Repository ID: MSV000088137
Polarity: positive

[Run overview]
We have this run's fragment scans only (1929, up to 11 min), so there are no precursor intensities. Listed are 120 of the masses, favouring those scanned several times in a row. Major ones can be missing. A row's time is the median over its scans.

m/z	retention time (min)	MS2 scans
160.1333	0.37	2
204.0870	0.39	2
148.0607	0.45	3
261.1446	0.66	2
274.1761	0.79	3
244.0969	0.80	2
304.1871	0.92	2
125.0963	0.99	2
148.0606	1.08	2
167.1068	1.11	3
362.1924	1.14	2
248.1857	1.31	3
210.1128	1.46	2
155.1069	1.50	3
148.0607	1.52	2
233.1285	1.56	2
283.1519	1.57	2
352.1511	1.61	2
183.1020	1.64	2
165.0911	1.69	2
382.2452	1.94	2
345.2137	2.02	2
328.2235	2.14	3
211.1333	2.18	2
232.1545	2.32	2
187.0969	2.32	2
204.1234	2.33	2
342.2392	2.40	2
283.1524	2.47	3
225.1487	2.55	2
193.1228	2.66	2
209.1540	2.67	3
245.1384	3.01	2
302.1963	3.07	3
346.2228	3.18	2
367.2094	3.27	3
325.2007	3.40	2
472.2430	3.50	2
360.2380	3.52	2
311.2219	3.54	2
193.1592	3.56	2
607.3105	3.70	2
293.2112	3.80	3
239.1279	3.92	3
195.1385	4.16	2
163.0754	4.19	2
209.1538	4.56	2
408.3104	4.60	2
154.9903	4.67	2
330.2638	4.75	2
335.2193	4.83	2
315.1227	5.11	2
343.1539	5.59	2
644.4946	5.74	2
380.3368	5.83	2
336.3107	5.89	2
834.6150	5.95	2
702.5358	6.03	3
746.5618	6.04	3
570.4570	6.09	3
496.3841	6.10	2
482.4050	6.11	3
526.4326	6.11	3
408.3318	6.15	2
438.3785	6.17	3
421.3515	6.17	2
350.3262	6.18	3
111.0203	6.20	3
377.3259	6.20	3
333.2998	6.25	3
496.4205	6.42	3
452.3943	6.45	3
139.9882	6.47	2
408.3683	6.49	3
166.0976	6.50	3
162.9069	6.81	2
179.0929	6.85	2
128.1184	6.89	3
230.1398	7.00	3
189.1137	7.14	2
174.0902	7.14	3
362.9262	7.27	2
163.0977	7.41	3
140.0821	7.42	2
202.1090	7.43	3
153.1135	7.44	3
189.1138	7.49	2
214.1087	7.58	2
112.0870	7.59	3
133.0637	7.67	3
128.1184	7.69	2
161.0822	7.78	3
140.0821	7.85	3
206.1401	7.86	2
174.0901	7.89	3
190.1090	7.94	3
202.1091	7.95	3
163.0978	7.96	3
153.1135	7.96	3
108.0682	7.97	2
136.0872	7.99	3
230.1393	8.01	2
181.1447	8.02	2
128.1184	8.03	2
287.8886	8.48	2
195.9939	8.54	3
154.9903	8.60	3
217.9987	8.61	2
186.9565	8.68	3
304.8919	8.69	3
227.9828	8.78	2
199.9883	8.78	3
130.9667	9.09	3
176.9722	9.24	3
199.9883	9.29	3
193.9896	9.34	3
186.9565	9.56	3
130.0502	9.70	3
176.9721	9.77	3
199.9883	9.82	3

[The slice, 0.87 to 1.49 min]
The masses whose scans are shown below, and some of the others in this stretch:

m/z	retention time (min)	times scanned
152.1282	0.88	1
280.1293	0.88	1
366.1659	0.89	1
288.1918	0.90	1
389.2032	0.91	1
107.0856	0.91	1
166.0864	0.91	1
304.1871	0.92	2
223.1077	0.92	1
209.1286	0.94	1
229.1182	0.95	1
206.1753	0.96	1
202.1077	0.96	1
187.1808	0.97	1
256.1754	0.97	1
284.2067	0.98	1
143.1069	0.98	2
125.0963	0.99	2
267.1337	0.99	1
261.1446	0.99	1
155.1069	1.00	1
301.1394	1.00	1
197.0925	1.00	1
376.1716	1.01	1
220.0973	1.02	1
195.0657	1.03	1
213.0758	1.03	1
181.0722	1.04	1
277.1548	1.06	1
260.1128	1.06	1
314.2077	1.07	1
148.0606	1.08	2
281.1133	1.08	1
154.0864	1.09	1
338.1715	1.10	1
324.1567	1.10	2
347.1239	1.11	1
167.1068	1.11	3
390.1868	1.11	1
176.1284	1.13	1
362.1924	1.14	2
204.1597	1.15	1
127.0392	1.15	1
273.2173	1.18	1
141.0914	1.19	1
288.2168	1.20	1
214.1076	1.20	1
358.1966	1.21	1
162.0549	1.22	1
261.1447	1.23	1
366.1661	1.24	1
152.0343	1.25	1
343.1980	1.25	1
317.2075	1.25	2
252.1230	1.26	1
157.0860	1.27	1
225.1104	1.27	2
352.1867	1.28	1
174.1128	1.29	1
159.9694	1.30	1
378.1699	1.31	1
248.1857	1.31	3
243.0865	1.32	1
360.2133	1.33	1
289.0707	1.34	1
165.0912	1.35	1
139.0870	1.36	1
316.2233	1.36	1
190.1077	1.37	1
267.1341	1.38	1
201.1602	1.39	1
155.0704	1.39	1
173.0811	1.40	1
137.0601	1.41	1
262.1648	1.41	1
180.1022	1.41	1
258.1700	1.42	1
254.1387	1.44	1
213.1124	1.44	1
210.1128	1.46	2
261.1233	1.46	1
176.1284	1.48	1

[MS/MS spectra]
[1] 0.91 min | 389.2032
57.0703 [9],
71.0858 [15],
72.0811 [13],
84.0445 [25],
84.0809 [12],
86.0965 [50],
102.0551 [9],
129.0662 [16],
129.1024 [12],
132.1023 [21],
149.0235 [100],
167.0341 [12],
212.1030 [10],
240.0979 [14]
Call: Likely formula C16H28N4O7 ([M+H]+, ion C16H29N4O7+).
Annotated peaks: 240.0979 C10H14N3O4+; 212.1030 C9H14N3O3+; 167.0341 C8H7O4+; 149.0235 C8H5O3+; 132.1023 C6H14NO2+; 129.1024 C6H13N2O+; 129.0662 C5H9N2O2+; 102.0551 C4H8NO2+; 86.0965 C5H12N+; 84.0809 C5H10N+; 84.0445 C4H6NO+; 72.0811 C4H10N+; 71.0858 C5H11+; 57.0703 C4H9+

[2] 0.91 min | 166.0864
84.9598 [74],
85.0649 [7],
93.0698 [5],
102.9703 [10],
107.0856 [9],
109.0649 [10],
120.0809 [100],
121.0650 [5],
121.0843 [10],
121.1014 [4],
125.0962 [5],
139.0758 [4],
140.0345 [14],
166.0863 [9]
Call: Composition C9H12NO2+; not identified further. Possibly formed in the source.
Annotated peaks: 166.0863 C9H12NO2+ precursor; 139.0758 C8H11O2+; 121.0650 C8H9O+; 120.0809 C8H10N+; 109.0649 C7H9O+; 107.0856 C8H11+; 93.0698 C7H9+; 85.0649 C5H9O+

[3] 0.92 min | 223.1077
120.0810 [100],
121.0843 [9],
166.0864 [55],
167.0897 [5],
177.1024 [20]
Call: [M+H]+ of Glycyl-L-phenylalanine (C11H14N2O3); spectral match. NCC(=O)NC(Cc1ccccc1)C(=O)O. (Organic acids and derivatives / Carboxylic acids and derivatives).
Annotated peaks: 177.1024 C10H13N2O+; 166.0864 C9H12NO2+; 120.0810 C8H10N+ phenylalanine immonium

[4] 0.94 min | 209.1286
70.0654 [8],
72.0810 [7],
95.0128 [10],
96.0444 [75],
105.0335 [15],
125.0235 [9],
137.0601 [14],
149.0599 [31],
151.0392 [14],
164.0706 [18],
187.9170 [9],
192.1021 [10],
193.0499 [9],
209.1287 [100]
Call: Composition C11H17N2O2+; not identified further.
Annotated peaks: 209.1287 C11H17N2O2+ precursor; 192.1021 C11H14NO2+; 164.0706 C9H10NO2+; 149.0599 C9H9O2+; 137.0601 C8H9O2+; 105.0335 C7H5O+; 96.0444 C5H6NO+; 95.0128 C5H3O2+; 72.0810 C4H10N+; 70.0654 C4H8N+

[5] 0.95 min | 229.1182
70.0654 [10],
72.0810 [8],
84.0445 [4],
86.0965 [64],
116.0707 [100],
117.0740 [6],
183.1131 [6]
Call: Likely formula C10H16N2O4 ([M+H]+, ion C10H17N2O4+). Class: Carboxylic acids and derivatives.
Annotated peaks: 183.1131 C9H15N2O2+; 116.0707 C5H10NO2+; 86.0965 C5H12N+; 84.0445 C4H6NO+; 72.0810 C4H10N+; 70.0654 C4H8N+
Possible structures for C10H16N2O4 [M+H]+ (probability): Pyroglutamylvaline, CC(C)C(NC(=O)C1CCC(=O)N1)C(=O)O, p=24%; Hydroxyprolyl-Proline, O=C(O)C1CCCN1C(=O)C1CC(O)CN1, p=3%; CC(C)C(N)C(=O)N1C(=O)CCC1C(=O)O, p=3%; not listed, p=70%

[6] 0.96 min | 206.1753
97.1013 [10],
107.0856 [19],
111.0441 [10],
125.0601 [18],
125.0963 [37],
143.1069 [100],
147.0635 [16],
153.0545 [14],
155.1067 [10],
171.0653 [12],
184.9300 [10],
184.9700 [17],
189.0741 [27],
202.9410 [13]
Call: Likely formula C10H20O3 ([M+NH4]+, ion C10H24NO3+).
Annotated peaks: 143.1069 C8H15O2+; 125.0963 C8H13O+; 107.0856 C8H11+; 97.1013 C7H13+

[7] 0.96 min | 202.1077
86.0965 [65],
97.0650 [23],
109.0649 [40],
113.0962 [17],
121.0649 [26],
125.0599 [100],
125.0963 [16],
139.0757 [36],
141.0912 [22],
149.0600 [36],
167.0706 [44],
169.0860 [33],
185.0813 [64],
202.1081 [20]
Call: Composition C9H16NO4+; not identified further.
Annotated peaks: 202.1081 C9H16NO4+ precursor; 185.0813 C9H13O4+; 167.0706 C9H11O3+; 149.0600 C9H9O2+; 141.0912 C8H13O2+; 139.0757 C8H11O2+; 125.0963 C8H13O+; 125.0599 C7H9O2+; 121.0649 C8H9O+; 113.0962 C7H13O+; 109.0649 C7H9O+; 97.0650 C6H9O+

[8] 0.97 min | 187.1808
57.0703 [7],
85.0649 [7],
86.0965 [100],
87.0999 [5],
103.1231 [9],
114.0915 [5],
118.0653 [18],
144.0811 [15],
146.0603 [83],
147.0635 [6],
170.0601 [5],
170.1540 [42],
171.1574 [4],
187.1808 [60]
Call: Likely formula C10H22N2O ([M+H]+, ion C10H23N2O+). Class: Carboximidic acids and derivatives.
Annotated peaks: 187.1808 C10H23N2O+ precursor; 170.1540 C10H20NO+; 114.0915 C6H12NO+; 103.1231 C5H15N2+; 86.0965 C5H12N+; 85.0649 C5H9O+; 57.0703 C4H9+
Possible structures for C10H22N2O [M+H]+ (probability): C5:0 Cadaverine, CCCCC(=O)NCCCCCN (in silico), p=8%; N-(5-aminopentyl)-3-methylbutanamide, CC(C)CC(=O)NCCCCCN (in silico), p=4%; not listed, p=88%

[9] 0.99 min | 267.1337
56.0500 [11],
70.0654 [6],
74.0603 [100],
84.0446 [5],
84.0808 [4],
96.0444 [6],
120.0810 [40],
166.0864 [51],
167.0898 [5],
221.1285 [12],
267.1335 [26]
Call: Neutral formula C13H18N2O4 ([M+H]+); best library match H-Thr-Phe-OH, SMILES CC(O)C(N)C(=O)NC(Cc1ccccc1)C(=O)O.
Annotated peaks: 267.1335 C13H19N2O4+ precursor; 221.1285 C12H17N2O2+; 166.0864 C9H12NO2+; 120.0810 C8H10N+ phenylalanine immonium; 84.0808 C5H10N+; 84.0446 C4H6NO+; 74.0603 C3H8NO+; 70.0654 C4H8N+; 56.0500 C3H6N+

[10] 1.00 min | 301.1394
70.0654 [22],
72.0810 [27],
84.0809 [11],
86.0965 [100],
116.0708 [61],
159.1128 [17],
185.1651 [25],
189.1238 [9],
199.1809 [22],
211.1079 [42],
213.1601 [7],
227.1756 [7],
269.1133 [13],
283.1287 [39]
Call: Likely formula C13H20N2O6 ([M+H]+, ion C13H21N2O6+).
Annotated peaks: 283.1287 C13H19N2O5+; 269.1133 C12H17N2O5+; 213.1601 C11H21N2O2+; 211.1079 C10H15N2O3+; 189.1238 C8H17N2O3+; 185.1651 C10H21N2O+; 159.1128 C7H15N2O2+; 116.0708 C5H10NO2+; 86.0965 C5H12N+; 84.0809 C5H10N+; 72.0810 C4H10N+; 70.0654 C4H8N+

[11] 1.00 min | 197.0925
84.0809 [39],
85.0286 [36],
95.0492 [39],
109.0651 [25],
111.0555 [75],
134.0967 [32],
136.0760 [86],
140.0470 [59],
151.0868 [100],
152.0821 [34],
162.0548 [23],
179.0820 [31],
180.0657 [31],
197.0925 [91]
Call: Formula only (level 4): C9H12N2O3, [M+H]+.
Annotated peaks: 197.0925 C9H13N2O3+ precursor; 180.0657 C9H10NO3+; 179.0820 C9H11N2O2+; 162.0548 C9H8NO2+; 151.0868 C8H11N2O+; 140.0470 C7H8O3+•; 136.0760 C8H10NO+; 111.0555 C5H7N2O+; 109.0651 C7H9O+; 95.0492 C6H7O+; 85.0286 C4H5O2+; 84.0809 C5H10N+

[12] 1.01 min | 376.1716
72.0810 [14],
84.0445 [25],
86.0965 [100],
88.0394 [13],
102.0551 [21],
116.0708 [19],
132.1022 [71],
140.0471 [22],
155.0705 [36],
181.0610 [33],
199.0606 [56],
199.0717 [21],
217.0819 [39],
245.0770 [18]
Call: Likely formula C15H25N3O8 ([M+H]+, ion C15H26N3O8+). Class: Polypeptides.
Annotated peaks: 245.0770 C9H13N2O6+; 217.0819 C8H13N2O5+; 199.0717 C8H11N2O4+; 199.0606 C9H11O5+; 181.0610 C8H9N2O3+; 155.0705 C8H11O3+; 140.0471 C7H8O3+•; 132.1022 C6H14NO2+; 116.0708 C5H10NO2+; 102.0551 C4H8NO2+; 88.0394 C3H6NO2+; 86.0965 C5H12N+; 84.0445 C4H6NO+; 72.0810 C4H10N+

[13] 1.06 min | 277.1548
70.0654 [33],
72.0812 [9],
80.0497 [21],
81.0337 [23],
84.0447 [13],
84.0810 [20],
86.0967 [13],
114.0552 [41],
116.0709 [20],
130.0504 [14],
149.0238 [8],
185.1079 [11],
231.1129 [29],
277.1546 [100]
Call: Ion formula probably C15H21N2O3+.
Annotated peaks: 277.1546 C15H21N2O3+ precursor; 231.1129 C13H15N2O2+; 185.1079 C12H13N2+; 149.0238 C8H5O3+; 130.0504 C5H8NO3+; 116.0709 C5H10NO2+; 114.0552 C5H8NO2+; 86.0967 C5H12N+; 84.0810 C5H10N+; 84.0447 C4H6NO+; 81.0337 C5H5O+; 80.0497 C5H6N+; 72.0812 C4H10N+; 70.0654 C4H8N+

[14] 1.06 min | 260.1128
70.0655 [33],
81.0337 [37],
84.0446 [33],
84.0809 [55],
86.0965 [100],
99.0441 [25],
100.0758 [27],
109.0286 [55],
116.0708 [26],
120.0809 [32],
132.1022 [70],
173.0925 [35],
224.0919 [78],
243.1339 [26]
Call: Ion formula probably C11H18NO6+.
Annotated peaks: 224.0919 C11H14NO4+; 132.1022 C6H14NO2+; 120.0809 C8H10N+; 116.0708 C5H10NO2+; 109.0286 C6H5O2+; 100.0758 C5H10NO+; 99.0441 C5H7O2+; 86.0965 C5H12N+; 84.0809 C5H10N+; 84.0446 C4H6NO+; 81.0337 C5H5O+; 70.0655 C4H8N+

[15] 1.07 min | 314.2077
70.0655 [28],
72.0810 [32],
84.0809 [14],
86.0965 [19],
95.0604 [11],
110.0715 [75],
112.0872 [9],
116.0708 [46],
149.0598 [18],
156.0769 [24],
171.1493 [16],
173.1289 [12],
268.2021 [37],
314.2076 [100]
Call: Likely formula C15H27N3O4 ([M+H]+, ion C15H28N3O4+).
Annotated peaks: 314.2076 C15H28N3O4+ precursor; 268.2021 C14H26N3O2+; 173.1289 C8H17N2O2+; 171.1493 C9H19N2O+; 156.0769 C6H10N3O2+; 149.0598 C9H9O2+; 116.0708 C5H10NO2+; 112.0872 C5H10N3+; 110.0715 C5H8N3+; 95.0604 C5H7N2+; 86.0965 C5H12N+; 84.0809 C5H10N+; 72.0810 C4H10N+; 70.0655 C4H8N+
Possible structures for C15H27N3O4 [M+H]+ (probability): Val-Val-Pro, CC(C)C(N)C(=O)NC(C(=O)N1CCCC1C(=O)O)C(C)C, p=16%; not listed, p=84%

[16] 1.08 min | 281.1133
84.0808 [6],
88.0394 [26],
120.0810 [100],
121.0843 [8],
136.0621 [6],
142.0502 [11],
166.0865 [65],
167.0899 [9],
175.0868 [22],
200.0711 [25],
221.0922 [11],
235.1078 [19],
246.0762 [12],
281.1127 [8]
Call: [M+H]+, C13H16N2O5, NC(CC(=O)O)C(=O)NC(Cc1ccccc1)C(=O)O, Asp-Phe [level 2]. Belongs to Carboxylic acids and derivatives.
Annotated peaks: 281.1127 C13H17N2O5+ precursor; 246.0762 C13H12NO4+; 235.1078 C12H15N2O3+; 221.0922 C11H13N2O3+; 200.0711 C12H10NO2+; 175.0868 C10H11N2O+; 166.0865 C9H12NO2+; 120.0810 C8H10N+ phenylalanine immonium; 88.0394 C3H6NO2+

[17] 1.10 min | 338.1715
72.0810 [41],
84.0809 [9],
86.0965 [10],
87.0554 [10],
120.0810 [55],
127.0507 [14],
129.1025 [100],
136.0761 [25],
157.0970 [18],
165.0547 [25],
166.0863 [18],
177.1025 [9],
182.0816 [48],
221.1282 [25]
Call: Likely formula C16H23N3O5 ([M+H]+, ion C16H24N3O5+).
Annotated peaks: 221.1282 C12H17N2O2+; 182.0816 C9H12NO3+; 177.1025 C10H13N2O+; 166.0863 C9H12NO2+; 165.0547 C9H9O3+; 157.0970 C7H13N2O2+; 136.0761 C8H10NO+; 129.1025 C6H13N2O+; 127.0507 C5H7N2O2+; 120.0810 C8H10N+; 87.0554 C3H7N2O+; 86.0965 C5H12N+; 84.0809 C5H10N+; 72.0810 C4H10N+
Possible structures for C16H23N3O5 [M+H]+ (probability): Gly-Val-Tyr, CC(C)C(NC(=O)CN)C(=O)NC(Cc1ccc(O)cc1)C(=O)O, p=19%; Val-Gly-Tyr, CC(C)C(N)C(=O)NCC(=O)NC(Cc1ccc(O)cc1)C(=O)O, p=4%; not listed, p=77%

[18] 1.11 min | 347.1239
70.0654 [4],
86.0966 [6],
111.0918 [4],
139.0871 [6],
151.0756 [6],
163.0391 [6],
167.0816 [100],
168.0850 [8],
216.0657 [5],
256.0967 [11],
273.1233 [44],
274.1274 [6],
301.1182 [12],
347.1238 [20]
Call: Likely formula C17H18N2O6 ([M+H]+, ion C17H19N2O6+).
Annotated peaks: 347.1238 C17H19N2O6+ precursor; 301.1182 C16H17N2O4+; 273.1233 C15H17N2O3+; 256.0967 C15H14NO3+; 216.0657 C12H10NO3+; 167.0816 C8H11N2O2+; 163.0391 C9H7O3+; 151.0756 C9H11O2+; 139.0871 C7H11N2O+; 111.0918 C6H11N2+; 86.0966 C5H12N+; 70.0654 C4H8N+

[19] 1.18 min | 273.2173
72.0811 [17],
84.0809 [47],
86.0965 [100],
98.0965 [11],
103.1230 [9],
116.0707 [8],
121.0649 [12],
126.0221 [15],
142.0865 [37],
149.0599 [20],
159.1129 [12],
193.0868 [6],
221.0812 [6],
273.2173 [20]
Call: Likely formula C14H28N2O3 ([M+H]+, ion C14H29N2O3+).
Annotated peaks: 273.2173 C14H29N2O3+ precursor; 159.1129 C7H15N2O2+; 149.0599 C9H9O2+; 142.0865 C7H12NO2+; 121.0649 C8H9O+; 116.0707 C5H10NO2+; 103.1230 C5H15N2+; 98.0965 C6H12N+; 86.0965 C5H12N+; 84.0809 C5H10N+; 72.0811 C4H10N+

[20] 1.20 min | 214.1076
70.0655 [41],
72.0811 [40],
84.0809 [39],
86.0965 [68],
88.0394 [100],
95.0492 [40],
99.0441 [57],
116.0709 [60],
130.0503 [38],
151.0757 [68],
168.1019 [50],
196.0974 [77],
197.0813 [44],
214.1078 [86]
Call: Composition C10H16NO4+; not identified further.
Annotated peaks: 214.1078 C10H16NO4+ precursor; 197.0813 C10H13O4+; 196.0974 C10H14NO3+; 168.1019 C9H14NO2+; 151.0757 C9H11O2+; 130.0503 C5H8NO3+; 116.0709 C5H10NO2+; 99.0441 C5H7O2+; 95.0492 C6H7O+; 88.0394 C3H6NO2+; 86.0965 C5H12N+; 84.0809 C5H10N+; 72.0811 C4H10N+; 70.0655 C4H8N+

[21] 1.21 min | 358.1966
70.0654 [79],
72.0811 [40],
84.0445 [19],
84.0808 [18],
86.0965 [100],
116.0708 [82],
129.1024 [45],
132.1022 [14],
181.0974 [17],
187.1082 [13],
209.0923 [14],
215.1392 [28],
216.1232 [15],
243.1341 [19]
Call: Likely formula C16H27N3O6 ([M+H]+, ion C16H28N3O6+). Class: Carboxylic acids and derivatives.
Annotated peaks: 243.1341 C11H19N2O4+; 216.1232 C10H18NO4+; 215.1392 C10H19N2O3+; 209.0923 C10H13N2O3+; 187.1082 C8H15N2O3+; 181.0974 C9H13N2O2+; 132.1022 C6H14NO2+; 129.1024 C6H13N2O+; 116.0708 C5H10NO2+; 86.0965 C5H12N+; 84.0808 C5H10N+; 84.0445 C4H6NO+; 72.0811 C4H10N+; 70.0654 C4H8N+
Possible structures for C16H27N3O6 [M+H]+ (probability): Pro-Glu-Ile, CCC(C)C(NC(=O)C(CCC(=O)O)NC(=O)C1CCCN1)C(=O)O, p=12%; Glu-Ile-Pro, CCC(C)C(NC(=O)C(N)CCC(=O)O)C(=O)N1CCCC1C(=O)O, p=3%; not listed, p=85%

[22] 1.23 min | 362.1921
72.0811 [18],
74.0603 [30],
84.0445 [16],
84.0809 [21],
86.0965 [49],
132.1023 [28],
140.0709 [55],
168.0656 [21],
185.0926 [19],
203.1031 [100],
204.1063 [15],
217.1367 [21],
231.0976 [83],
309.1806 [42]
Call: Likely formula C15H27N3O7 ([M+H]+, ion C15H28N3O7+).
Annotated peaks: 231.0976 C9H15N2O5+; 203.1031 C8H15N2O4+; 185.0926 C8H13N2O3+; 168.0656 C8H10NO3+; 140.0709 C7H10NO2+; 132.1023 C6H14NO2+; 86.0965 C5H12N+; 84.0809 C5H10N+; 84.0445 C4H6NO+; 74.0603 C3H8NO+; 72.0811 C4H10N+
Possible structures for C15H27N3O7 [M+H]+ (probability): Thr-Glu-Leu, CC(C)CC(NC(=O)C(CCC(=O)O)NC(=O)C(N)C(C)O)C(=O)O, p=6%; Thr-Glu-Ile, CCC(C)C(NC(=O)C(CCC(=O)O)NC(=O)C(N)C(C)O)C(=O)O, p=5%; not listed, p=89%

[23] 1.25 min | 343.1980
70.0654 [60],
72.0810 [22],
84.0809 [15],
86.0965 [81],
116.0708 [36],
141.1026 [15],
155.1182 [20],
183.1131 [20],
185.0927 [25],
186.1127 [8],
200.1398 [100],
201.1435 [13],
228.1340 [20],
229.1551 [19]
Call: Likely formula C15H26N4O5 ([M+H]+, ion C15H27N4O5+). Class: Carboxylic acids and derivatives.
Annotated peaks: 229.1551 C11H21N2O3+; 228.1340 C10H18N3O3+; 200.1398 C9H18N3O2+; 186.1127 C9H16NO3+; 185.0927 C8H13N2O3+; 183.1131 C9H15N2O2+; 155.1182 C8H15N2O+; 141.1026 C7H13N2O+; 116.0708 C5H10NO2+; 86.0965 C5H12N+; 84.0809 C5H10N+; 72.0810 C4H10N+; 70.0654 C4H8N+
Possible structures for C15H26N4O5 [M+H]+ (probability): Asn-Ile-Pro, CCC(C)C(NC(=O)C(N)CC(N)=O)C(=O)N1CCCC1C(=O)O, p=12%; Asn-Leu-Pro, CC(C)CC(NC(=O)C(N)CC(N)=O)C(=O)N1CCCC1C(=O)O, p=6%; not listed, p=82%

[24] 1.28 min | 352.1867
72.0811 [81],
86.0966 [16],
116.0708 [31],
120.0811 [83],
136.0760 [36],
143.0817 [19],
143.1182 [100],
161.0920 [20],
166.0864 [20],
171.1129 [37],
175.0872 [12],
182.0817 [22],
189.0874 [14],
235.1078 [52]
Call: Likely formula C17H25N3O5 ([M+H]+, ion C17H26N3O5+). Class: Polypeptides.
Annotated peaks: 235.1078 C12H15N2O3+; 189.0874 C7H13N2O4+; 182.0817 C9H12NO3+; 175.0872 C10H11N2O+; 171.1129 C8H15N2O2+; 166.0864 C9H12NO2+; 161.0920 C6H13N2O3+; 143.1182 C7H15N2O+; 143.0817 C6H11N2O2+; 136.0760 C8H10NO+; 120.0811 C8H10N+; 116.0708 C5H10NO2+; 86.0966 C5H12N+; 72.0811 C4H10N+
Possible structures for C17H25N3O5 [M+H]+ (probability): Ala-Val-Tyr, CC(N)C(=O)NC(C(=O)NC(Cc1ccc(O)cc1)C(=O)O)C(C)C, p=51%; Val-Ala-Tyr, CC(NC(=O)C(N)C(C)C)C(=O)NC(Cc1ccc(O)cc1)C(=O)O, p=10%; Gly-Leu-Tyr, CC(C)CC(NC(=O)CN)C(=O)NC(Cc1ccc(O)cc1)C(=O)O, p=8%; not listed, p=31%

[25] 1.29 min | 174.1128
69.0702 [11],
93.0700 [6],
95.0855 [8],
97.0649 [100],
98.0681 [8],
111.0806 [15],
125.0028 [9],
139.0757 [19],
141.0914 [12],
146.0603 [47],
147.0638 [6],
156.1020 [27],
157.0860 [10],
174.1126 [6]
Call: Composition C8H16NO3+; not identified further.
Annotated peaks: 174.1126 C8H16NO3+ precursor; 157.0860 C8H13O3+; 156.1020 C8H14NO2+; 139.0757 C8H11O2+; 111.0806 C7H11O+; 97.0649 C6H9O+; 95.0855 C7H11+; 93.0700 C7H9+; 69.0702 C5H9+

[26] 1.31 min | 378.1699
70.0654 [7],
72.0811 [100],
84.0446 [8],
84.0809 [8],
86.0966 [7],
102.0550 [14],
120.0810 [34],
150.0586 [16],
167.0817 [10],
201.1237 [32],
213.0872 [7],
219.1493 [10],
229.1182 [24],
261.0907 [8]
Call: Likely formula C15H27N3O6S ([M+H]+, ion C15H28N3O6S+). Class: Polypeptides.
Annotated peaks: 261.0907 C10H17N2O4S+; 229.1182 C10H17N2O4+; 219.1493 C13H19N2O+; 213.0872 C9H13N2O4+; 201.1237 C9H17N2O3+; 167.0817 C8H11N2O2+; 150.0586 C5H12NO2S+; 120.0810 C8H10N+; 102.0550 C4H8NO2+; 86.0966 C5H12N+; 84.0809 C5H10N+; 84.0446 C4H6NO+; 72.0811 C4H10N+; 70.0654 C4H8N+
Possible structures for C15H27N3O6S [M+H]+ (probability): Val-Glu-Met, CSCCC(NC(=O)C(CCC(=O)O)NC(=O)C(N)C(C)C)C(=O)O, p=50%; not listed, p=50%

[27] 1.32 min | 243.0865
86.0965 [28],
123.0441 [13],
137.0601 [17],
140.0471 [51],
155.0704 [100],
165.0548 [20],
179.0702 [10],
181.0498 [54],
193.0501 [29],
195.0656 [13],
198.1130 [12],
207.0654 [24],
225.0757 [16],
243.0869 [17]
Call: Formula C11H14O6 ([M+H]+), rings plus double bonds: 5. No structure assigned.
Annotated peaks: 243.0869 C11H15O6+ precursor; 225.0757 C11H13O5+; 207.0654 C11H11O4+; 195.0656 C10H11O4+; 193.0501 C10H9O4+; 181.0498 C9H9O4+; 179.0702 C10H11O3+; 165.0548 C9H9O3+; 155.0704 C8H11O3+; 140.0471 C7H8O3+•; 137.0601 C8H9O2+; 123.0441 C7H7O2+

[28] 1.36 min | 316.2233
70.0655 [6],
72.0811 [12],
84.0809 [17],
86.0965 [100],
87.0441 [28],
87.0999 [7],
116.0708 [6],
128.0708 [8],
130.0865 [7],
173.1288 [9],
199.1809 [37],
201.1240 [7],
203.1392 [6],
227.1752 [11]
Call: Likely formula C15H29N3O4 ([M+H]+, ion C15H30N3O4+).
Annotated peaks: 227.1752 C12H23N2O2+; 203.1392 C9H19N2O3+; 201.1240 C9H17N2O3+; 199.1809 C11H23N2O+; 173.1288 C8H17N2O2+; 130.0865 C6H12NO2+; 128.0708 C6H10NO2+; 116.0708 C5H10NO2+; 87.0441 C4H7O2+; 86.0965 C5H12N+; 84.0809 C5H10N+; 72.0811 C4H10N+; 70.0655 C4H8N+
Possible structures for C15H29N3O4 [M+H]+ (probability): Ile-Ala-Ile, CCC(C)C(N)C(=O)NC(C)C(=O)NC(C(=O)O)C(C)CC, p=5%; Ile-Ile-Ala, CCC(C)C(N)C(=O)NC(C(=O)NC(C)C(=O)O)C(C)CC, p=4%; Leu-Ala-Ile, CCC(C)C(NC(=O)C(C)NC(=O)C(N)CC(C)C)C(=O)O, p=4%; Ile-Leu-Ala, CCC(C)C(N)C(=O)NC(CC(C)C)C(=O)NC(C)C(=O)O, p=4%; not listed, p=83%

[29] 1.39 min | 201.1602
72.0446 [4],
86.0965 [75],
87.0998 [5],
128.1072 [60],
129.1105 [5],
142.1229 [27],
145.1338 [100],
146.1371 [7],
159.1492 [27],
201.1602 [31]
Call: Level 2: C10H20N2O2 | [M+H]+ | CCC(=O)NCCCCCNC(C)=O.
Annotated peaks: 201.1602 C10H21N2O2+ precursor; 159.1492 C8H19N2O+; 145.1338 C7H17N2O+; 142.1229 C8H16NO+; 128.1072 C7H14NO+; 86.0965 C5H12N+; 72.0446 C3H6NO+

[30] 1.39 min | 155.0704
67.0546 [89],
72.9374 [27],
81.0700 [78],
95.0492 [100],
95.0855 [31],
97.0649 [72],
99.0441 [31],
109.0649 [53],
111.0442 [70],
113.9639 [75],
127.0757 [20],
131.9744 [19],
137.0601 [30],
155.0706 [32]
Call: Precursor ion composition C8H11O3+; no structure assigned.
Annotated peaks: 155.0706 C8H11O3+ precursor; 137.0601 C8H9O2+; 127.0757 C7H11O2+; 111.0442 C6H7O2+; 109.0649 C7H9O+; 99.0441 C5H7O2+; 97.0649 C6H9O+; 95.0492 C6H7O+; 81.0700 C6H9+; 67.0546 C5H7+

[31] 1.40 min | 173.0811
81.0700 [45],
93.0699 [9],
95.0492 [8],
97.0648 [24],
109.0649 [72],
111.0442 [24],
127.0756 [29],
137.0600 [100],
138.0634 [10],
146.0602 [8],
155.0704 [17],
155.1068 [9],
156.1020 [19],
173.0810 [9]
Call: Composition C8H13O4+; not identified further.
Annotated peaks: 173.0810 C8H13O4+ precursor; 155.0704 C8H11O3+; 137.0600 C8H9O2+; 127.0756 C7H11O2+; 111.0442 C6H7O2+; 109.0649 C7H9O+; 97.0648 C6H9O+; 95.0492 C6H7O+; 93.0699 C7H9+; 81.0700 C6H9+

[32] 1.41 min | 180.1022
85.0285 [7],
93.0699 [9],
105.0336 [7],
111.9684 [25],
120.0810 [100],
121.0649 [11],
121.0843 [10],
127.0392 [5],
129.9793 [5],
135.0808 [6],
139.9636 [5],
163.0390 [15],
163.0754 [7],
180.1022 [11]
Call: [M+H]+ of C10H13NO2: Methyl l-phenylalaninate, COC(=O)C(N)Cc1ccccc1. Class: Carboxylic acids and derivatives.
Annotated peaks: 180.1022 C10H14NO2+ precursor; 163.0754 C10H11O2+; 135.0808 C9H11O+; 121.0649 C8H9O+; 120.0810 C8H10N+ phenylalanine immonium; 105.0336 C7H5O+; 93.0699 C7H9+; 85.0285 C4H5O2+
Possible structures for C10H13NO2 [M+H]+ (probability): Methyl l-phenylalaninate, COC(=O)C(N)Cc1ccccc1, p=94%; not listed, p=6%

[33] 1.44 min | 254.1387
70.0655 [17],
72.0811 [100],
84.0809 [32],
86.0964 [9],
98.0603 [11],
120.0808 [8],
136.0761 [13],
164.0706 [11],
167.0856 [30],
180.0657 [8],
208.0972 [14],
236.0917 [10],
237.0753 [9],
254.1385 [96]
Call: Ion formula probably C13H20NO4+.
Annotated peaks: 254.1385 C13H20NO4+ precursor; 208.0972 C11H14NO3+; 180.0657 C9H10NO3+; 164.0706 C9H10NO2+; 136.0761 C8H10NO+; 120.0808 C8H10N+; 98.0603 C5H8NO+; 86.0964 C5H12N+; 84.0809 C5H10N+; 72.0811 C4H10N+; 70.0655 C4H8N+

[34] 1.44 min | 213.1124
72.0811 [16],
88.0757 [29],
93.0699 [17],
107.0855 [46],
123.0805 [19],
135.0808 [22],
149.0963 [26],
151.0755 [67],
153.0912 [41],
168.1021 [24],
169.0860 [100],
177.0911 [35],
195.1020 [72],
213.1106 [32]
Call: The ion is best explained as C11H17O4+.
Annotated peaks: 213.1106 C11H17O4+ precursor; 195.1020 C11H15O3+; 177.0911 C11H13O2+; 169.0860 C9H13O3+; 153.0912 C9H13O2+; 151.0755 C9H11O2+; 149.0963 C10H13O+; 135.0808 C9H11O+; 123.0805 C8H11O+; 107.0855 C8H11+; 93.0699 C7H9+

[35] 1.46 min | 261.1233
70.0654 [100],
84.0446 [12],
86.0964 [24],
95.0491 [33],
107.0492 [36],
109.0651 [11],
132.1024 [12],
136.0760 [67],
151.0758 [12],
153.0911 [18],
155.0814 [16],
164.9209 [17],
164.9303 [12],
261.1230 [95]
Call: [M+H]+ of C14H16N2O3: cyclo(tyrosyl-prolyl), O=C1NC(Cc2ccc(O)cc2)C(=O)N2CCCC12, or an isomer much like it. Class: Carboxylic acids and derivatives.
Annotated peaks: 261.1230 C14H17N2O3+ precursor; 155.0814 C7H11N2O2+; 153.0911 C9H13O2+; 151.0758 C9H11O2+; 136.0760 C8H10NO+; 109.0651 C7H9O+; 107.0492 C7H7O+; 95.0491 C6H7O+; 86.0964 C5H12N+; 84.0446 C4H6NO+; 70.0654 C4H8N+

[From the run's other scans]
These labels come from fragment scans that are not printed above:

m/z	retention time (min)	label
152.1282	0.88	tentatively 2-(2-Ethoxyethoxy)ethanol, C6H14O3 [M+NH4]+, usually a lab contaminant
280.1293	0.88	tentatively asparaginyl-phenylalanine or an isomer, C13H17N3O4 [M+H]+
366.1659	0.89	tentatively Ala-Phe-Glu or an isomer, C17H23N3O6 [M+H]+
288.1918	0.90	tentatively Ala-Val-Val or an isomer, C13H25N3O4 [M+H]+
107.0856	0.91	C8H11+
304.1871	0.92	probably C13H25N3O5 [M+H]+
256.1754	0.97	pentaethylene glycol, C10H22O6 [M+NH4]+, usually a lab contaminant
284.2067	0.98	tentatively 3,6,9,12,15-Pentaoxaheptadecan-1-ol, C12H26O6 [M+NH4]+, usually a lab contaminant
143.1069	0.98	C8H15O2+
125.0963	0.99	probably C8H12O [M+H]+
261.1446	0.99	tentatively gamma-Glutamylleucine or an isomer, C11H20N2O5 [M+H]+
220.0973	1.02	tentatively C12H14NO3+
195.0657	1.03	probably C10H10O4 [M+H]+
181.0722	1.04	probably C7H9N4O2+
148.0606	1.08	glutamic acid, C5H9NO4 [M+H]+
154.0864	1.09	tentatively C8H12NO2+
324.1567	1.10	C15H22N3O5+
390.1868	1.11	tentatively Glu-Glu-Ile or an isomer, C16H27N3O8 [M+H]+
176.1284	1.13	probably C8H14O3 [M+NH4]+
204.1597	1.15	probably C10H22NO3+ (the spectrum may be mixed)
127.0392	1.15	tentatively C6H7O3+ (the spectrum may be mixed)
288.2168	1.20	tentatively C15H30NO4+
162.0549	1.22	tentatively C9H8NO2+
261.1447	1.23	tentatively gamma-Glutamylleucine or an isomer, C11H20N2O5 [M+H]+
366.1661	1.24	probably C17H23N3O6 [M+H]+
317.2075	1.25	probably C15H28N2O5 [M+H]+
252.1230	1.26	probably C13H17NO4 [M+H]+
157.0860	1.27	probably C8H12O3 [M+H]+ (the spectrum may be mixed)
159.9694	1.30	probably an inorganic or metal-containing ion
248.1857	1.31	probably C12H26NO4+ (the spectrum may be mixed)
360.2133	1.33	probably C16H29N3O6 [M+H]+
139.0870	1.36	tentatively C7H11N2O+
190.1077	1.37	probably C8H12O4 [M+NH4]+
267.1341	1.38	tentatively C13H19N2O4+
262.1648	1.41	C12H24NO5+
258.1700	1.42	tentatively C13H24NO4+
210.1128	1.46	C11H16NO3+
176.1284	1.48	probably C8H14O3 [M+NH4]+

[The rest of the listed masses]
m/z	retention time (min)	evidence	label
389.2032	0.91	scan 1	probably C16H28N4O7 [M+H]+
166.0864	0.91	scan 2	C9H12NO2+
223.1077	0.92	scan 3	putatively Glycyl-L-phenylalanine, C11H14N2O3 [M+H]+
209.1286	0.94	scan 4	C11H17N2O2+
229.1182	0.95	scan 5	probably C10H16N2O4 [M+H]+
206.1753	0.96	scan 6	probably C10H20O3 [M+NH4]+
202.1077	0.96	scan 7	C9H16NO4+
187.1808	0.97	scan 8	probably C10H22N2O [M+H]+
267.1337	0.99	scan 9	putatively H-Thr-Phe-OH, C13H18N2O4 [M+H]+
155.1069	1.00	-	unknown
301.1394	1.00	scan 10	probably C13H20N2O6 [M+H]+
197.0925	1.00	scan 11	probably C9H12N2O3 [M+H]+
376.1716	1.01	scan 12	probably C15H25N3O8 [M+H]+
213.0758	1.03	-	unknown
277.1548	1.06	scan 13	tentatively C15H21N2O3+
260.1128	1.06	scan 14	tentatively C11H18NO6+
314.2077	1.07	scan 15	probably C15H27N3O4 [M+H]+
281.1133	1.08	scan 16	putatively Asp-Phe, C13H16N2O5 [M+H]+
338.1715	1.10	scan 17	probably C16H23N3O5 [M+H]+
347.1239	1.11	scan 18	probably C17H18N2O6 [M+H]+
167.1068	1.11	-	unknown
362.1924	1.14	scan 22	probably C15H27N3O7 [M+H]+
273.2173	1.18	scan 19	probably C14H28N2O3 [M+H]+
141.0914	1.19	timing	probably [M+H-H2O]+ of the molecule that gives 176.1284 (C8H14O3)
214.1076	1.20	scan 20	C10H16NO4+
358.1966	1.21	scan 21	probably C16H27N3O6 [M+H]+
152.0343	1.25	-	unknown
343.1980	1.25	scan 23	probably C15H26N4O5 [M+H]+
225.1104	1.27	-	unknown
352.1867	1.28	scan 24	probably C17H25N3O5 [M+H]+
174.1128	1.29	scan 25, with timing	probably [M+NH4]+ of the molecule that gives 157.0860 (C8H12O3)
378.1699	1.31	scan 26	probably C15H27N3O6S [M+H]+
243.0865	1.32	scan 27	probably C11H14O6 [M+H]+
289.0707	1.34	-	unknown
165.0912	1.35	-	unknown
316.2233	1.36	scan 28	probably C15H29N3O4 [M+H]+
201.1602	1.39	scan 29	putatively CCC(=O)NCCCCCNC(C)=O, C10H20N2O2 [M+H]+
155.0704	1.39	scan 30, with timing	probably [M+H-H2O]+ of the molecule that gives 190.1077 (C8H12O4)
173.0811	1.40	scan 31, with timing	probably [M+H]+ of the molecule that gives 190.1077 (C8H12O4)
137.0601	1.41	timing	probably [M+H-2H2O]+ of the molecule that gives 190.1077 (C8H12O4)
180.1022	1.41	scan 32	Methyl l-phenylalaninate, C10H13NO2 [M+H]+
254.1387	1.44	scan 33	tentatively C13H20NO4+
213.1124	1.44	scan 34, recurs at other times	C11H17O4+ (perhaps background, or a peak's tail)
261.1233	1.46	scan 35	cyclo(tyrosyl-prolyl) or an isomer, C14H16N2O3 [M+H]+

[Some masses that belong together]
- At 1.13 min, 2 masses probably come from one molecule, C8H14O3: 176.1284 [M+NH4]+ and 141.0914 [M+H-H2O]+.
- At 1.27 min, 2 masses probably come from one molecule, C8H12O3: 157.0860 [M+H]+ and 174.1128 [M+NH4]+.
- At 1.37 min, 4 masses probably come from one molecule, C8H12O4: 190.1077 [M+NH4]+, 173.0811 [M+H]+, 155.0704 [M+H-H2O]+ and 137.0601 [M+H-2H2O]+.